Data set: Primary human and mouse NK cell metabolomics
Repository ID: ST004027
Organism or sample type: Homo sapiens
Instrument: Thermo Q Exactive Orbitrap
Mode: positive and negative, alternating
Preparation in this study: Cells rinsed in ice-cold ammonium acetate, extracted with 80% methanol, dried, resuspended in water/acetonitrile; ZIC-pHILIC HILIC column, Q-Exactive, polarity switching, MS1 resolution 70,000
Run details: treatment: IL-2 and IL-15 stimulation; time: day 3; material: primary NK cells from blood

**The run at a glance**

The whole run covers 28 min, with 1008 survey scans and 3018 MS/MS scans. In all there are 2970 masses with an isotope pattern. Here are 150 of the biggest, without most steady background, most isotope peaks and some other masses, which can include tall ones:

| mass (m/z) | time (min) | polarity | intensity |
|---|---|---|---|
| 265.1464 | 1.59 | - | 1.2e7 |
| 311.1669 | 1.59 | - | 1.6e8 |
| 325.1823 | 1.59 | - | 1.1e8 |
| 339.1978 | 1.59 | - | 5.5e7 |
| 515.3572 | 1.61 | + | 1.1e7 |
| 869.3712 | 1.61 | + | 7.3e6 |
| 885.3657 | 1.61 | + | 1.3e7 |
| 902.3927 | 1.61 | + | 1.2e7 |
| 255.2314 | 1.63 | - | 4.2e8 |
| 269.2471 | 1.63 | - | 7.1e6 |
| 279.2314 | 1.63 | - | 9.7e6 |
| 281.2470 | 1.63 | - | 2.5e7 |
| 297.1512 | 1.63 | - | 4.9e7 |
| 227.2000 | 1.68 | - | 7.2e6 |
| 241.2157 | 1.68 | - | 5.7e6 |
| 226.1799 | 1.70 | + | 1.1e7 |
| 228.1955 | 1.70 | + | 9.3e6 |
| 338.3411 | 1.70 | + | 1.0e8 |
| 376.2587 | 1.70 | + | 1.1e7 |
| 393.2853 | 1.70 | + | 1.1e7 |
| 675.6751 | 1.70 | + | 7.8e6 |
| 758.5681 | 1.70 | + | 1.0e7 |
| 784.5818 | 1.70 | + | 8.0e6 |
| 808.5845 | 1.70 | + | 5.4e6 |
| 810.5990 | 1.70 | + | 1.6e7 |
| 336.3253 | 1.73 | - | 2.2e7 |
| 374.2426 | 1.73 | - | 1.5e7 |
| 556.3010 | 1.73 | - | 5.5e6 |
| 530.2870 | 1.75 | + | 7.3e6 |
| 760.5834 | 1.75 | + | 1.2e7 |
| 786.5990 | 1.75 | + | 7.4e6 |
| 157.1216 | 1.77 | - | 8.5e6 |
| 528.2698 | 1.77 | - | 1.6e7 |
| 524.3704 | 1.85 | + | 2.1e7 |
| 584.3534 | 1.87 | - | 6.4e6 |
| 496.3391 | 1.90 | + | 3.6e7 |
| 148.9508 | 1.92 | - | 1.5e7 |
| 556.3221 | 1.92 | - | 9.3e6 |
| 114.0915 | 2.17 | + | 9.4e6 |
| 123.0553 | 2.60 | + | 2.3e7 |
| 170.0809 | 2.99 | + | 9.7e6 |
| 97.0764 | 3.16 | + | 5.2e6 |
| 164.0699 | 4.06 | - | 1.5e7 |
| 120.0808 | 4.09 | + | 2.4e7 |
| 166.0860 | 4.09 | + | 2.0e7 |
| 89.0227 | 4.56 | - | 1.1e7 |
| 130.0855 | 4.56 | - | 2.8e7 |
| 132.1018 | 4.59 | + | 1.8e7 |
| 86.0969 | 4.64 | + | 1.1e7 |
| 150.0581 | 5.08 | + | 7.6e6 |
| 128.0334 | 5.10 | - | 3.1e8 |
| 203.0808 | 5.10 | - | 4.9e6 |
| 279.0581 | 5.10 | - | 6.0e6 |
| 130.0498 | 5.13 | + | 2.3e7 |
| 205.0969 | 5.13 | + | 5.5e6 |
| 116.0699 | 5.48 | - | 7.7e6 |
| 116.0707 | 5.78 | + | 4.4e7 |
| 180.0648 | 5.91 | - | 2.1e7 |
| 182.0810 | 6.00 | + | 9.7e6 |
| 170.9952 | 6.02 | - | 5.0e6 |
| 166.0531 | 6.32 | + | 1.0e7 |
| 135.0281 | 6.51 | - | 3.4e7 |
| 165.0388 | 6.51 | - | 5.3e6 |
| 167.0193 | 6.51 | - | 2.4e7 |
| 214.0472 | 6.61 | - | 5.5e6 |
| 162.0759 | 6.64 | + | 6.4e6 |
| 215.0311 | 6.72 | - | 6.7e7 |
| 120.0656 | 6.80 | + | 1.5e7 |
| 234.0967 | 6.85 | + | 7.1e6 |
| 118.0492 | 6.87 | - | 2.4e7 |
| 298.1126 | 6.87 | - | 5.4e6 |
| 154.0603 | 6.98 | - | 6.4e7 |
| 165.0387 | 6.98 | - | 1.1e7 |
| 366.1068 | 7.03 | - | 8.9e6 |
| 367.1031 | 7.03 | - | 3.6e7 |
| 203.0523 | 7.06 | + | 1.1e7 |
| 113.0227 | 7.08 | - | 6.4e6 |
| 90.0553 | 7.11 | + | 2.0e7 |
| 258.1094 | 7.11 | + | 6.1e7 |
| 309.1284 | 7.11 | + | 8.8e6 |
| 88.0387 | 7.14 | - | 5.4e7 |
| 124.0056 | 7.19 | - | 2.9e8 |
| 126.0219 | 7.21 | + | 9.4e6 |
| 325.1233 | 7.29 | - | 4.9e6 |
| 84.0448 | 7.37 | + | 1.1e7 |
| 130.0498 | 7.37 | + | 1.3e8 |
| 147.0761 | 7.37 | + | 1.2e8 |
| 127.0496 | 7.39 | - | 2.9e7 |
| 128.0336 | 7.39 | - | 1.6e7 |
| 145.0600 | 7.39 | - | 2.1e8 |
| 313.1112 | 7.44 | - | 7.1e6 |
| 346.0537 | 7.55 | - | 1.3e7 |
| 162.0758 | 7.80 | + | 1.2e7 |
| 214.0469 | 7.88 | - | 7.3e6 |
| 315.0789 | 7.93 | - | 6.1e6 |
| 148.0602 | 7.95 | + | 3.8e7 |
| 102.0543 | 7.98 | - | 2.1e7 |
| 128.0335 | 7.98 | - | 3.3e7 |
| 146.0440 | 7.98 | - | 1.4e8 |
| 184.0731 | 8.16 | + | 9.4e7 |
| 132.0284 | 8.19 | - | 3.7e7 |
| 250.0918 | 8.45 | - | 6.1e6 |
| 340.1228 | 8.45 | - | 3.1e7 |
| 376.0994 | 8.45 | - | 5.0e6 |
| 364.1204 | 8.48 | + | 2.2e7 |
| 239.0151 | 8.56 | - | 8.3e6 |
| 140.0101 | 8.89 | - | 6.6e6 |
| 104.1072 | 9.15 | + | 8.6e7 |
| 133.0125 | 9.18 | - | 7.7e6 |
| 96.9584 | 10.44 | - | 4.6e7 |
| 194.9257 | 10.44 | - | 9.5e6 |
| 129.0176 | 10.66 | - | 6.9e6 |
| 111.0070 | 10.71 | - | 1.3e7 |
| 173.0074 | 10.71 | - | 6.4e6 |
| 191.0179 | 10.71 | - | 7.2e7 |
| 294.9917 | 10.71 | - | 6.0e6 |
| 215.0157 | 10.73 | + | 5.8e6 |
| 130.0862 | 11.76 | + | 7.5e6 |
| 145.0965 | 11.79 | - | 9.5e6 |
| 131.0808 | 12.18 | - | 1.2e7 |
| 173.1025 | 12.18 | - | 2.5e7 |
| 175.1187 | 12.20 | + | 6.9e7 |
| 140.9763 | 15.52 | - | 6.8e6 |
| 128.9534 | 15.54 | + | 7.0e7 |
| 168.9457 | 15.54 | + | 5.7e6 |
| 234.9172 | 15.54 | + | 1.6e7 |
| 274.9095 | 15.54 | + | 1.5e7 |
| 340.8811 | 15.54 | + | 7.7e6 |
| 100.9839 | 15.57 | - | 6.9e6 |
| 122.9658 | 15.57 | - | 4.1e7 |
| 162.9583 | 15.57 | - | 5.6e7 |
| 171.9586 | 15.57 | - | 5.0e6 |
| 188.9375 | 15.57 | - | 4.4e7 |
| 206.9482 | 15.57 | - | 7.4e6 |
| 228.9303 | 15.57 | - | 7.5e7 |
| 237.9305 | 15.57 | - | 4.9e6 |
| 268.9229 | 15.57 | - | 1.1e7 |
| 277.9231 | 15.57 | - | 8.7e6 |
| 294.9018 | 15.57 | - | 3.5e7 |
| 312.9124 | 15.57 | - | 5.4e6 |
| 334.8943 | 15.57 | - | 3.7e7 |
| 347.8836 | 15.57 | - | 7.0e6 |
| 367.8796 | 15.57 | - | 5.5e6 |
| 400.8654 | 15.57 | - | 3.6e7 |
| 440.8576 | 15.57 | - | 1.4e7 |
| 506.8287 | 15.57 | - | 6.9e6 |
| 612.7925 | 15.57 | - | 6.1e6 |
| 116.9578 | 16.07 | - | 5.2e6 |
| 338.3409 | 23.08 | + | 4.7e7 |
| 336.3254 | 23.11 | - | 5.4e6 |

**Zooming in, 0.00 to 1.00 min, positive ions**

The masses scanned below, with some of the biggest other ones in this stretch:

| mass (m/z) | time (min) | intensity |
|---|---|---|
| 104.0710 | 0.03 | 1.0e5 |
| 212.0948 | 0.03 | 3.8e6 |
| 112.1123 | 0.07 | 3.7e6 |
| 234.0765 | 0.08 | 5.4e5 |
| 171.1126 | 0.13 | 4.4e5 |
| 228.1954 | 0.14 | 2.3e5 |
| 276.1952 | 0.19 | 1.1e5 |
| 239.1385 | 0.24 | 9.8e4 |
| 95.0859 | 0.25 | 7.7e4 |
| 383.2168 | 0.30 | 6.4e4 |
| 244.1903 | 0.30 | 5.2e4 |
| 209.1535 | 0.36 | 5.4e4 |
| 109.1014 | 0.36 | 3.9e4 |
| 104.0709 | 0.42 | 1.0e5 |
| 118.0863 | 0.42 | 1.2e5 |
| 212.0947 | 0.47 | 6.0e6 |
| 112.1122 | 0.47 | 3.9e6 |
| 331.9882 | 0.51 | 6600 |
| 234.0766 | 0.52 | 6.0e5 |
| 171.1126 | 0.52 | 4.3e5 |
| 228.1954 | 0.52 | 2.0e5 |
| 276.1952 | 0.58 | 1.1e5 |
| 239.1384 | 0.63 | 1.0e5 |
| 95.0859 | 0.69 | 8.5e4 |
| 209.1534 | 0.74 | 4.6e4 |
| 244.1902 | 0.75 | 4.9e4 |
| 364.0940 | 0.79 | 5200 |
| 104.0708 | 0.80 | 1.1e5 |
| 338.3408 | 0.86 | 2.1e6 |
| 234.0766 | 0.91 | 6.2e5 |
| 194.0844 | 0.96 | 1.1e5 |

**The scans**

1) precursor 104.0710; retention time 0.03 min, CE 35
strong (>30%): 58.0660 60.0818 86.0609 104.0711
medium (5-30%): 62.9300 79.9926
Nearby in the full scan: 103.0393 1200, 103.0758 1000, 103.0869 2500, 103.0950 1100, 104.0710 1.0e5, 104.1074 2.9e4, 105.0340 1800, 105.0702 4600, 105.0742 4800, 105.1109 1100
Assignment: Ion formula C4H10NO2+; adduct and structure open. (p = 1.00).
Structure candidates for C4H6O2 [M+NH4]+, most likely first:
- 27% gamma-Butyrolactone, O=C1CCCO1
- 73% not listed
Peaks:
- 58.0660: C3H8N+ loss of CH2O2
- 60.0818: C3H10N+ loss of CO2
- 86.0609: C4H8NO+ loss of H2O
- 104.0711: precursor

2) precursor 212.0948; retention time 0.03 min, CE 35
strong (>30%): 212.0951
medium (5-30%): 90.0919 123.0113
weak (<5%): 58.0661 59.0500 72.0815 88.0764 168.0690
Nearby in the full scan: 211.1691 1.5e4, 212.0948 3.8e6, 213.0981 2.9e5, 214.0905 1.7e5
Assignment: Ion formula C7H18NO4S+; adduct and structure open. (p = 1.00).
Peaks:
- 58.0661: C3H8N+ loss of C4H10O4S
- 59.0500: C3H7O+ loss of C4H11NO3S
- 72.0815: C4H10N+ loss of C3H8O4S
- 88.0764: C4H10NO+ loss of C3H8O3S
- 90.0919: C4H12NO+ loss of C3H6O3S
- 123.0113: C3H7O3S+ loss of C4H11NO
- 168.0690: C5H14NO3S+ loss of C2H4O
- 212.0951: precursor

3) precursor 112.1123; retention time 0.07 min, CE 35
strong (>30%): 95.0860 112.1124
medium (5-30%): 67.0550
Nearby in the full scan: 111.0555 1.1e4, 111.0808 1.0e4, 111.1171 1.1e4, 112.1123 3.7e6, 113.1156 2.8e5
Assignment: Ion formula C7H14N+; adduct and structure open. (p = 1.00).
Peaks:
- 67.0550: C5H7+ loss of C2H7N
- 95.0860: C7H11+ loss of NH3
- 112.1124: precursor

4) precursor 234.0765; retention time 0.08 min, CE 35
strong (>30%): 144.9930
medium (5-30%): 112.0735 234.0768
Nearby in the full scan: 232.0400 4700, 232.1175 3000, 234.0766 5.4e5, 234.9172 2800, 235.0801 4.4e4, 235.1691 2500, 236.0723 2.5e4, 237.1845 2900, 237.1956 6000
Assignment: Ion formula C7H17NNaO4S+; adduct and structure open. This ion alone may not settle the call. (p = 0.98).
Peaks:
- 112.0735: C4H11NNaO+ loss of C3H6O3S
- 144.9930: C3H6NaO3S+ loss of C4H11NO
- 234.0768: precursor

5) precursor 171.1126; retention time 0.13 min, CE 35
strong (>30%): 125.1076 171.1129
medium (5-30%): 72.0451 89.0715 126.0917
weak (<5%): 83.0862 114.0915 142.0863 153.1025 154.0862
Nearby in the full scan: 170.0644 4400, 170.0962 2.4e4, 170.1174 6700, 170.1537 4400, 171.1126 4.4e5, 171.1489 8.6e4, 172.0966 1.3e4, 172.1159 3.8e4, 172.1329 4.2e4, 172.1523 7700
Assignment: Ion formula C8H15N2O2+; adduct and structure open. (p = 0.99).
Peaks:
- 72.0451: C3H6NO+ loss of C5H9NO
- 83.0862: C6H11+ loss of C2H4N2O2
- 89.0715: C3H9N2O+ loss of C5H6O
- 114.0915: C6H12NO+ loss of C2H3NO
- 125.1076: C7H13N2+ loss of CH2O2
- 126.0917: C7H12NO+ loss of CH3NO
- 142.0863: C7H12NO2+ loss of CH3N
- 153.1025: C8H13N2O+ loss of H2O
- 154.0862: C8H12NO2+ loss of NH3
- 171.1129: precursor

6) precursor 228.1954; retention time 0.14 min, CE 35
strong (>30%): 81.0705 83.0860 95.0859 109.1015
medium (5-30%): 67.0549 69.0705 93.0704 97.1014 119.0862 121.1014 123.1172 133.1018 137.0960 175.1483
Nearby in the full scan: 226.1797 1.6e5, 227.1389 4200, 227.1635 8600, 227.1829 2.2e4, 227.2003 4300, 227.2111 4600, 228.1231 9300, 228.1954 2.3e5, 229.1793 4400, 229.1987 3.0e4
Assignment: Ion formula C13H26NO2+; adduct and structure open. (p = 1.00).
Peaks:
- 67.0549: C5H7+ loss of C8H19NO2
- 69.0705: C5H9+ loss of C8H17NO2
- 81.0705: C6H9+ loss of C7H17NO2
- 83.0860: C6H11+ loss of C7H15NO2
- 93.0704: C7H9+
- 95.0859: C7H11+ loss of C6H15NO2
- 97.1014: C7H13+ loss of C6H13NO2
- 109.1015: C8H13+ loss of C5H13NO2
- 119.0862: C9H11+
- 121.1014: C9H13+
- 123.1172: C9H15+ loss of C4H11NO2
- 133.1018: C10H13+
- 175.1483: C13H19+ loss of 2 H2O + NH3

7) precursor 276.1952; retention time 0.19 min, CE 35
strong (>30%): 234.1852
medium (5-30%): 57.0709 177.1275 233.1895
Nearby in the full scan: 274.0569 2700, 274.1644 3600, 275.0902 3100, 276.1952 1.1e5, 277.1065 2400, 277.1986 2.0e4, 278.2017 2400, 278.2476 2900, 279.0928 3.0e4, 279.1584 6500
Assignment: Ion formula C17H26NO2+; adduct and structure open. (p = 0.99).
Peaks:
- 57.0709: C4H9+
- 177.1275: C12H17O+ loss of C5H9NO
- 233.1895: C16H25O+ loss of HNCO
- 234.1852: C15H24NO+ loss of C2H2O

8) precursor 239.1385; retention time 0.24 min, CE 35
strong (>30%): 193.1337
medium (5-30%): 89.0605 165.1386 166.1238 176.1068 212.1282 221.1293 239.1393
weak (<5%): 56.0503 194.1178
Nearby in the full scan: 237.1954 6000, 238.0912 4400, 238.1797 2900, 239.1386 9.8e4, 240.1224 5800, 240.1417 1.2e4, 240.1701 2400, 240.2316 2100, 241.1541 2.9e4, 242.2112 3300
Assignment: Ion formula C12H19N2O3+; adduct and structure open. (p = 0.98). Class: Carboxylic acids and derivatives.
Structure candidates for C12H18N2O3 [M+H]+, most likely first:
- 4% O=C(O)C1C2CNCC(C2)C2CCCC(=O)N21
- 4% 2-amino-6-(2-formyl-5-methylpyrrol-1-yl)hexanoic acid, Cc1ccc(C=O)n1CCCCC(N)C(=O)O (in silico)
- 3% O=C(O)C1CC2(CN1)CC1(CCCC1)NC2=O
- 89% not listed
Peaks:
- 56.0503: C3H6N+ loss of C9H13NO3
- 165.1386: C10H17N2+ loss of C2H2O3
- 166.1238: C10H16NO+ loss of C2H3NO2
- 176.1068: C11H14NO+ loss of CH5NO2
- 193.1337: C11H17N2O+ loss of CH2O2
- 194.1178: C11H16NO2+ loss of CH3NO
- 212.1282: C11H18NO3+ loss of HCN
- 221.1293: C12H17N2O2+ loss of H2O
- 239.1393: precursor

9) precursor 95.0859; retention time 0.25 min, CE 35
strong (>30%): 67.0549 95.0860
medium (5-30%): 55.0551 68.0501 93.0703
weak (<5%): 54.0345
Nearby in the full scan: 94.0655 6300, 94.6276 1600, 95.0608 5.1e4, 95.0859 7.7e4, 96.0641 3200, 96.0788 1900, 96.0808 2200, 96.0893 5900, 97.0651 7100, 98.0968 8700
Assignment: Ion formula C7H11+; adduct and structure open. (p = 0.99).
Peaks:
- 55.0551: C4H7+ loss of C3H4
- 67.0549: C5H7+ loss of C2H4
- 95.0860: precursor

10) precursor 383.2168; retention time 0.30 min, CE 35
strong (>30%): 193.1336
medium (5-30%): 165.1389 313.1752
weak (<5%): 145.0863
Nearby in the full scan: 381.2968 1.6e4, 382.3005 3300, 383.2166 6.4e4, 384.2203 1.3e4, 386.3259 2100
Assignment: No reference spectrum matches. Ranked ion formulas (unconfirmed): C19H31N2O6+, score 0.56. Top candidate: [M+H]+ of C19H30N2O6. Under C19H31N2O6+: fragment formulas: 313.1752 C15H25N2O5+, 193.1336 C11H17N2O+, 165.1389 C10H17N2+, 145.0863 C7H13O3+.

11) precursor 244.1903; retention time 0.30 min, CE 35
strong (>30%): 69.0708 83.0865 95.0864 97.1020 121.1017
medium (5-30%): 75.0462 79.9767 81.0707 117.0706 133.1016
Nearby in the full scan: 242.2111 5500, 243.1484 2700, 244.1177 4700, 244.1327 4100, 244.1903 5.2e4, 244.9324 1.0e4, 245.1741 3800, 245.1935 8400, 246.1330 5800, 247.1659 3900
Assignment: Ion formula C13H26NO3+; adduct and structure open. (p = 0.99).
Peaks:
- 69.0708: C5H9+ loss of C8H17NO3
- 81.0707: C6H9+ loss of C7H17NO3
- 83.0865: C6H11+ loss of C7H15NO3
- 95.0864: C7H11+ loss of C6H15NO3
- 97.1020: C7H13+ loss of C6H13NO3
- 117.0706: C9H9+
- 121.1017: C9H13+
- 133.1016: C10H13+

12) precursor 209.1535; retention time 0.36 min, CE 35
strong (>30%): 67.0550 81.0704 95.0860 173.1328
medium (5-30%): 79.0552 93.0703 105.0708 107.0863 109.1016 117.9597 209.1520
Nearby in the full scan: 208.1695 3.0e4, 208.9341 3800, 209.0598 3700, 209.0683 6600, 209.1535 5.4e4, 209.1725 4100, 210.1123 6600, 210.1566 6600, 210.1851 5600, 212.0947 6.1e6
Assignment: Ion formula C13H21O2+; adduct and structure open. (p = 1.00).
Peaks:
- 67.0550: C5H7+ loss of C8H14O2
- 79.0552: C6H7+ loss of C7H14O2
- 81.0704: C6H9+ loss of C7H12O2
- 93.0703: C7H9+ loss of C6H12O2
- 95.0860: C7H11+ loss of C6H10O2
- 105.0708: C8H9+ loss of C5H12O2
- 107.0863: C8H11+ loss of C5H10O2
- 109.1016: C8H13+ loss of C5H8O2
- 173.1328: C13H17+ loss of 2 H2O
- 209.1520: precursor

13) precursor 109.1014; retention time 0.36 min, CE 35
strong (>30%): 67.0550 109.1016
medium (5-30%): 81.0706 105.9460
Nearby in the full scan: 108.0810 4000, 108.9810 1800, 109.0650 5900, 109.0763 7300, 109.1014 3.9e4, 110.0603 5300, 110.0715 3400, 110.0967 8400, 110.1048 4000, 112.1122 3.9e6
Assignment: Ion formula probably C8H13+. (p = 0.89).
Peaks:
- 67.0550: C5H7+ loss of C3H6
- 81.0706: C6H9+ loss of C2H4
- 109.1016: precursor

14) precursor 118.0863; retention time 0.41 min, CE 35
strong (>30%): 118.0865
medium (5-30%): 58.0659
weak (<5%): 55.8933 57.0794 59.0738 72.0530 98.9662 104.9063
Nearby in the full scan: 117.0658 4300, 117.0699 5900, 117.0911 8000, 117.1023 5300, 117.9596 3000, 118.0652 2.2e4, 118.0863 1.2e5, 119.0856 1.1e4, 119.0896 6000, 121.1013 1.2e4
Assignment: Ion formula C5H12NO2+; adduct and structure open. (p = 0.99). Class: Carboxylic acids and derivatives.
Peaks:
- 58.0659: C3H8N+ loss of C2H4O2
- 118.0865: precursor

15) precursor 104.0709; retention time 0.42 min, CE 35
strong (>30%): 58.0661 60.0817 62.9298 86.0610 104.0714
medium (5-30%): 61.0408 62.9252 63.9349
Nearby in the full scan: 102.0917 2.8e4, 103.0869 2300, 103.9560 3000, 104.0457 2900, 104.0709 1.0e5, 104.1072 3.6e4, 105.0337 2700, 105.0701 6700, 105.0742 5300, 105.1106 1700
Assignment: Likely formula C4H9NO2 ([M+H]+, ion C4H10NO2+). (p = 0.94).
Structure candidates for C4H9NO2 [M+H]+, most likely first:
- 22% 3-aminoisobutanoic acid, CC(CN)C(=O)O
- 78% not listed
Peaks:
- 58.0661: C3H8N+ loss of CH2O2
- 60.0817: C3H10N+ loss of CO2
- 86.0610: C4H8NO+ loss of H2O
- 104.0714: precursor

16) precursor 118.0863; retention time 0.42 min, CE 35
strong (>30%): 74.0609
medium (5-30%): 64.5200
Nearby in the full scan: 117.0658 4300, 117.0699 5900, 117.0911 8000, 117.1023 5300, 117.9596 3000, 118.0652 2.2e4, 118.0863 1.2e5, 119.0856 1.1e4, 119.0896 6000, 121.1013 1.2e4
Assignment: Ion formula C5H12NO2+; adduct and structure open. This scan alone may not settle the call. (p = 0.90).
Peaks:
- 74.0609: C3H8NO+ loss of C2H4O

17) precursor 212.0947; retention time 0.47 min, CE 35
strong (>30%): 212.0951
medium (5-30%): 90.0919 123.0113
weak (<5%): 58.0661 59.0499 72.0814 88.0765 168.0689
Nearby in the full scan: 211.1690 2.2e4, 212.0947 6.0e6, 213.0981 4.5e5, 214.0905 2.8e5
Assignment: Ion formula C7H18NO4S+; adduct and structure open. (p = 1.00). Class: Organic sulfonic acids and derivatives.
Peaks:
- 58.0661: C3H8N+ loss of C4H10O4S
- 59.0499: C3H7O+ loss of C4H11NO3S
- 72.0814: C4H10N+ loss of C3H8O4S
- 88.0765: C4H10NO+ loss of C3H8O3S
- 90.0919: C4H12NO+ loss of C3H6O3S
- 123.0113: C3H7O3S+ loss of C4H11NO
- 168.0689: C5H14NO3S+ loss of C2H4O
- 212.0951: precursor

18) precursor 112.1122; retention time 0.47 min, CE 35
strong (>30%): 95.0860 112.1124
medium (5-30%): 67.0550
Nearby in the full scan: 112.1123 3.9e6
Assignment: Ion formula C7H14N+; adduct and structure open. (p = 1.00).
Peaks:
- 67.0550: C5H7+ loss of C2H7N
- 95.0860: C7H11+ loss of NH3
- 112.1124: precursor

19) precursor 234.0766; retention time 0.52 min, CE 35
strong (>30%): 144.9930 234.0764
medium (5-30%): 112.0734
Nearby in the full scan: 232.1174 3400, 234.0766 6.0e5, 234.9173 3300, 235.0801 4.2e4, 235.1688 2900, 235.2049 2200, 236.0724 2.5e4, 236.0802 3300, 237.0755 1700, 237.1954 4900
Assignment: Likely formula C7H17NO4S ([M+Na]+, ion C7H17NNaO4S+). (p = 0.87). Class: Organic sulfonic acids and derivatives.
Structure candidates for C7H17NO4S [M+Na]+, most likely first:
- 32% C[N+](C)(CCO)CCCS(=O)(=O)[O-]
- 68% not listed
Peaks:
- 112.0734: C4H11NNaO+ loss of C3H6O3S
- 144.9930: C3H6NaO3S+ loss of C4H11NO
- 234.0764: precursor

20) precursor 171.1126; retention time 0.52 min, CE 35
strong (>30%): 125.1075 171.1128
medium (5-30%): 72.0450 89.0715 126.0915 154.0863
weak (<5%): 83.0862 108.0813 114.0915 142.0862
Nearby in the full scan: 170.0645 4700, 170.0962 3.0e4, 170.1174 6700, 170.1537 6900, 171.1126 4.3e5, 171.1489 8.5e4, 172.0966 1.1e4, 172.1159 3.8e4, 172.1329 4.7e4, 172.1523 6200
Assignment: Ion formula C8H15N2O2+; adduct and structure open. (p = 0.99).
Peaks:
- 72.0450: C3H6NO+ loss of C5H9NO
- 83.0862: C6H11+ loss of C2H4N2O2
- 89.0715: C3H9N2O+ loss of C5H6O
- 108.0813: C7H10N+ loss of CH5NO2
- 114.0915: C6H12NO+ loss of C2H3NO
- 125.1075: C7H13N2+ loss of CH2O2
- 126.0915: C7H12NO+ loss of CH3NO
- 142.0862: C7H12NO2+ loss of CH3N
- 154.0863: C8H12NO2+ loss of NH3
- 171.1128: precursor

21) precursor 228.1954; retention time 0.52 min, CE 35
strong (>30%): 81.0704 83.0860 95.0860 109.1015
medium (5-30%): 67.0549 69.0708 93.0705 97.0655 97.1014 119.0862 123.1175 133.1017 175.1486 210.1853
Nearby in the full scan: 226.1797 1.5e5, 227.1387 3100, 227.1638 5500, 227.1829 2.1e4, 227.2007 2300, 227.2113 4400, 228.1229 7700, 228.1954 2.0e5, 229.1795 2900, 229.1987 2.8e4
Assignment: Ion formula C13H26NO2+; adduct and structure open. (p = 1.00).
Peaks:
- 67.0549: C5H7+ loss of C8H19NO2
- 69.0708: C5H9+ loss of C8H17NO2
- 81.0704: C6H9+ loss of C7H17NO2
- 83.0860: C6H11+ loss of C7H15NO2
- 93.0705: C7H9+
- 95.0860: C7H11+ loss of C6H15NO2
- 97.0655: C6H9O+ loss of C7H17NO
- 97.1014: C7H13+ loss of C6H13NO2
- 109.1015: C8H13+ loss of C5H13NO2
- 119.0862: C9H11+
- 123.1175: C9H15+ loss of C4H11NO2
- 133.1017: C10H13+
- 175.1486: C13H19+ loss of 2 H2O + NH3
- 210.1853: C13H24NO+ loss of H2O

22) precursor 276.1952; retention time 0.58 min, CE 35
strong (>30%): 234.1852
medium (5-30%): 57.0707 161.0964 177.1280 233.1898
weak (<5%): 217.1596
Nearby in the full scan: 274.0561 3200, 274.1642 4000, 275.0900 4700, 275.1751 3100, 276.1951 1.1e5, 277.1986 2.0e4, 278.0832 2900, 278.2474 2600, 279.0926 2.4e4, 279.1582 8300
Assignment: Ion formula C17H26NO2+; adduct and structure open. (p = 0.93).
Structure candidates for C17H25NO2 [M+H]+, most likely first:
- 10% CC(C)(C)c1cc(C2CC(=O)N2)cc(C(C)(C)C)c1O (in silico)
- 3% 3-(3,5-ditert-butyl-2-hydroxyphenyl)prop-2-enamide, CC(C)(C)c1cc(C=CC(N)=O)c(O)c(C(C)(C)C)c1
- 87% not listed
Peaks:
- 57.0707: C4H9+
- 161.0964: C11H13O+ loss of C6H13NO
- 177.1280: C12H17O+ loss of C5H9NO
- 217.1596: C15H21O+ loss of C2H5NO
- 233.1898: C16H25O+ loss of HNCO
- 234.1852: C15H24NO+ loss of C2H2O

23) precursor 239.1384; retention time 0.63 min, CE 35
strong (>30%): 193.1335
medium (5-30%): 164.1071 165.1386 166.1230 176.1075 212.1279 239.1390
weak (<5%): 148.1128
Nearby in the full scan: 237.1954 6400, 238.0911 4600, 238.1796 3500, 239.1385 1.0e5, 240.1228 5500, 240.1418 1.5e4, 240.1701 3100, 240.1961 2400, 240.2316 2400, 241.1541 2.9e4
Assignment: Ion formula C12H19N2O3+; adduct and structure open. (p = 0.98). Class: Carboxylic acids and derivatives.
Structure candidates for C12H18N2O3 [M+H]+, most likely first:
- 4% O=C(O)C1C2CNCC(C2)C2CCCC(=O)N21
- 4% 2-amino-6-(2-formyl-5-methylpyrrol-1-yl)hexanoic acid, Cc1ccc(C=O)n1CCCCC(N)C(=O)O (in silico)
- 3% O=C(O)C1CC2(CN1)CC1(CCCC1)NC2=O
- 89% not listed
Peaks:
- 148.1128: C10H14N+ loss of C2H5NO3
- 164.1071: C10H14NO+ loss of C2H5NO2
- 165.1386: C10H17N2+ loss of C2H2O3
- 166.1230: C10H16NO+ loss of C2H3NO2
- 176.1075: C11H14NO+ loss of CH5NO2
- 193.1335: C11H17N2O+ loss of CH2O2
- 212.1279: C11H18NO3+ loss of HCN
- 239.1390: precursor

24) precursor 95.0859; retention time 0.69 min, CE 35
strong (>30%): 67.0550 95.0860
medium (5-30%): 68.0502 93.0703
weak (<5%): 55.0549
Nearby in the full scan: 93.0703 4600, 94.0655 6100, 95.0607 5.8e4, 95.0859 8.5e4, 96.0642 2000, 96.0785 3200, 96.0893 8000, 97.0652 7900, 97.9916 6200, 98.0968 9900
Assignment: Ion formula C7H11+; adduct and structure open. (p = 0.99).
Peaks:
- 55.0549: C4H7+ loss of C3H4
- 67.0550: C5H7+ loss of C2H4
- 95.0860: precursor

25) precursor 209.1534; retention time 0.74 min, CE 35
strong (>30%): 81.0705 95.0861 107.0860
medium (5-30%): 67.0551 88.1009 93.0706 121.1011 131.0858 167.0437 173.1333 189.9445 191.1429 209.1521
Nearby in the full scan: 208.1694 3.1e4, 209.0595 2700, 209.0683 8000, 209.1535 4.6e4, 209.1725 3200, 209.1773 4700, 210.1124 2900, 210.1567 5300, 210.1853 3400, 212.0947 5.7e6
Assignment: Ion formula C13H21O2+; adduct and structure open. (p = 1.00).
Peaks:
- 67.0551: C5H7+ loss of C8H14O2
- 81.0705: C6H9+ loss of C7H12O2
- 93.0706: C7H9+ loss of C6H12O2
- 95.0861: C7H11+ loss of C6H10O2
- 107.0860: C8H11+ loss of C5H10O2
- 121.1011: C9H13+ loss of C4H8O2
- 131.0858: C10H11+
- 173.1333: C13H17+ loss of 2 H2O
- 191.1429: C13H19O+ loss of H2O
- 209.1521: precursor

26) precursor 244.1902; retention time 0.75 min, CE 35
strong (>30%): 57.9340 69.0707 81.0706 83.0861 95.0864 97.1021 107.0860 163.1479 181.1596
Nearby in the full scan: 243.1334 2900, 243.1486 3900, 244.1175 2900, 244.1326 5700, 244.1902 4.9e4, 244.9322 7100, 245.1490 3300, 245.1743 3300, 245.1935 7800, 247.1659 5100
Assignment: Ion formula C13H26NO3+; adduct and structure open. This scan alone may not settle the call. (p = 0.97).
Peaks:
- 69.0707: C5H9+ loss of C8H17NO3
- 81.0706: C6H9+ loss of C7H17NO3
- 83.0861: C6H11+ loss of C7H15NO3
- 95.0864: C7H11+ loss of C6H15NO3
- 97.1021: C7H13+ loss of C6H13NO3
- 107.0860: C8H11+
- 163.1479: C12H19+
- 181.1596: C12H21O+ loss of CH5NO2

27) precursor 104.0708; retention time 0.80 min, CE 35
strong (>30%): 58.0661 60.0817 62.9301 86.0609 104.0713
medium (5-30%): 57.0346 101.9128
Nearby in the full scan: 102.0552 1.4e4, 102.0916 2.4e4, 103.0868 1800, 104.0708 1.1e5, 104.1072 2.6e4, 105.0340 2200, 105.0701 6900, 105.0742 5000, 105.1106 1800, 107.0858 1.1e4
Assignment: [M+H]+ of C4H9NO2; probably 3-aminoisobutanoic acid, CC(CN)C(=O)O or a near isomer. (p = 0.81). Class: Carboxylic acids and derivatives.
Structure candidates for C4H9NO2 [M+H]+, most likely first:
- 35% 3-aminoisobutanoic acid, CC(CN)C(=O)O
- 65% not listed
Peaks:
- 57.0346: C3H5O+ loss of CH5NO
- 58.0661: C3H8N+ loss of CH2O2
- 60.0817: C3H10N+ loss of CO2
- 86.0609: C4H8NO+ loss of H2O
- 104.0713: precursor

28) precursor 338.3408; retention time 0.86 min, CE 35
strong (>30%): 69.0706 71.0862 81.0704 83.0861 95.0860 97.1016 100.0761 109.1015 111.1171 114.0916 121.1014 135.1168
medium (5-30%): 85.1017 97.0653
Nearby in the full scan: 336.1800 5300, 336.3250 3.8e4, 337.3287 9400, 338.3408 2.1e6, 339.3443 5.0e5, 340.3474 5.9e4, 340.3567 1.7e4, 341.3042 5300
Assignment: Likely formula C22H43NO ([M+H]+, ion C22H44NO+). (p = 0.94).
Peaks:
- 69.0706: C5H9+
- 71.0862: C5H11+
- 81.0704: C6H9+
- 83.0861: C6H11+
- 85.1017: C6H13+
- 95.0860: C7H11+
- 97.0653: C6H9O+
- 97.1016: C7H13+
- 100.0761: C5H10NO+
- 109.1015: C8H13+
- 111.1171: C8H15+
- 114.0916: C6H12NO+
- 121.1014: C9H13+
- 135.1168: C10H15+

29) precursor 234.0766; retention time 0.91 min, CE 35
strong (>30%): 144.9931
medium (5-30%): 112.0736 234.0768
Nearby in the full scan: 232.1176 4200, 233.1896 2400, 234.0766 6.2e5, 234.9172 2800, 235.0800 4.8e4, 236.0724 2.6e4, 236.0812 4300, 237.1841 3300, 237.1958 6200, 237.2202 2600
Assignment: Likely formula C7H17NO4S ([M+Na]+, ion C7H17NNaO4S+). (p = 0.99). Class: Organic sulfonic acids and derivatives.
Structure candidates for C7H17NO4S [M+Na]+, most likely first:
- 33% C[N+](C)(CCO)CCCS(=O)(=O)[O-]
- 67% not listed
Peaks:
- 112.0736: C4H11NNaO+ loss of C3H6O3S
- 144.9931: C3H6NaO3S+ loss of C4H11NO
- 234.0768: precursor

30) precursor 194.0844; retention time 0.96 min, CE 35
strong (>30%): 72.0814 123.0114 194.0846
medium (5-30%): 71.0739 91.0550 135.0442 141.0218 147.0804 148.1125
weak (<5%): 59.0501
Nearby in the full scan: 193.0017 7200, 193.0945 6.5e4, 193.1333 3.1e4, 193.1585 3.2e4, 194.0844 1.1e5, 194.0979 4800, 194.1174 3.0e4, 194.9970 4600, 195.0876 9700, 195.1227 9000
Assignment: [M+H-H2O]+ of C7H17NO4S; a weak lead is 3-[2-hydroxypropyl(methyl)amino]propane-1-sulfonic acid, CC(O)CN(C)CCCS(=O)(=O)O or something close to it. (p = 0.50).
Structure candidates for C7H17NO4S [M+H-H2O]+, most likely first:
- 27% 3-[2-hydroxypropyl(methyl)amino]propane-1-sulfonic acid, CC(O)CN(C)CCCS(=O)(=O)O
- 3% C[N+](C)(CCO)CCCS(=O)(=O)[O-]
- 70% not listed
Peaks:
- 59.0501: C3H7O+ loss of C4H9NO2S
- 72.0814: C4H10N+ loss of C3H6O3S
- 91.0550: C7H7+
- 123.0114: C3H7O3S+ loss of C4H9N
- 194.0846: precursor

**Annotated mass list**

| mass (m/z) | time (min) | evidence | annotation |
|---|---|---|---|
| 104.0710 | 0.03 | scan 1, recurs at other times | C4H10NO2+ (perhaps background, or a peak's tail) |
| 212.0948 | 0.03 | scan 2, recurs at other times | C7H18NO4S+ (perhaps background, or a peak's tail) |
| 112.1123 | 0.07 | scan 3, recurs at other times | C7H14N+ (perhaps background, or a peak's tail) |
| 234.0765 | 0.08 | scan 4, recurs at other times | probably C7H17NNaO4S+ (perhaps background, or a peak's tail) |
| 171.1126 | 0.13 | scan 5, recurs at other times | C8H15N2O2+ (perhaps background, or a peak's tail) |
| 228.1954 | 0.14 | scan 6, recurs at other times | C13H26NO2+ (perhaps background, or a peak's tail) |
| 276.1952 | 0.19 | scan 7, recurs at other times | C17H26NO2+ (perhaps background, or a peak's tail) |
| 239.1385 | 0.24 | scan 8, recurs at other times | C12H19N2O3+ (perhaps background, or a peak's tail) |
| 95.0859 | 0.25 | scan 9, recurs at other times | C7H11+ (perhaps background, or a peak's tail) |
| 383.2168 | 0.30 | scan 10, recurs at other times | no label (perhaps background, or a peak's tail) |
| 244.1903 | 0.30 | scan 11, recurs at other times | C13H26NO3+ (perhaps background, or a peak's tail) |
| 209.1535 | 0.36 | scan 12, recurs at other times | C13H21O2+ (perhaps background, or a peak's tail) |
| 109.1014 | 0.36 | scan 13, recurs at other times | tentatively C8H13+ (perhaps background, or a peak's tail) |
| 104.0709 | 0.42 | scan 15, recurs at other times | probably C4H9NO2 [M+H]+ (perhaps background, or a peak's tail) |
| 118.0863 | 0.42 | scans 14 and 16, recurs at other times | C5H12NO2+ (perhaps background, or a peak's tail) |
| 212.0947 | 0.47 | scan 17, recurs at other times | C7H18NO4S+ (perhaps background, or a peak's tail) |
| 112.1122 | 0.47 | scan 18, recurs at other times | C7H14N+ (perhaps background, or a peak's tail) |
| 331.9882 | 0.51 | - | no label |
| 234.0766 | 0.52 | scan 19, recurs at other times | probably C7H17NO4S [M+Na]+ (perhaps background, or a peak's tail) |
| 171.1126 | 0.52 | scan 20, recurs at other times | C8H15N2O2+ (perhaps background, or a peak's tail) |
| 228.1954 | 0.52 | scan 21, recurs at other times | C13H26NO2+ (perhaps background, or a peak's tail) |
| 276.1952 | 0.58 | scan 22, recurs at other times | C17H26NO2+ (perhaps background, or a peak's tail) |
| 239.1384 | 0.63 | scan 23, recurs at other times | C12H19N2O3+ (perhaps background, or a peak's tail) |
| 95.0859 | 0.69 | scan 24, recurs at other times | C7H11+ (perhaps background, or a peak's tail) |
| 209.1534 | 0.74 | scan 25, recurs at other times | C13H21O2+ (perhaps background, or a peak's tail) |
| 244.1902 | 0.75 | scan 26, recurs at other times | probably C13H26NO3+ (perhaps background, or a peak's tail) |
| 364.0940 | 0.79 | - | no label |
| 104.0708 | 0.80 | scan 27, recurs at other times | likely 3-aminoisobutanoic acid or an isomer, C4H9NO2 [M+H]+ (perhaps background, or a peak's tail) |
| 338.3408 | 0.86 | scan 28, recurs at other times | probably C22H43NO [M+H]+ (perhaps background, or a peak's tail) |
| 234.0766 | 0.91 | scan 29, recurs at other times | probably C7H17NO4S [M+Na]+ (perhaps background, or a peak's tail) |
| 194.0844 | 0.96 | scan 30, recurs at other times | tentatively 3-[2-hydroxypropyl(methyl)amino]propane-1-sulfonic acid or an isomer, C7H17NO4S [M+H-H2O]+, usually a lab contaminant (perhaps background, or a peak's tail) |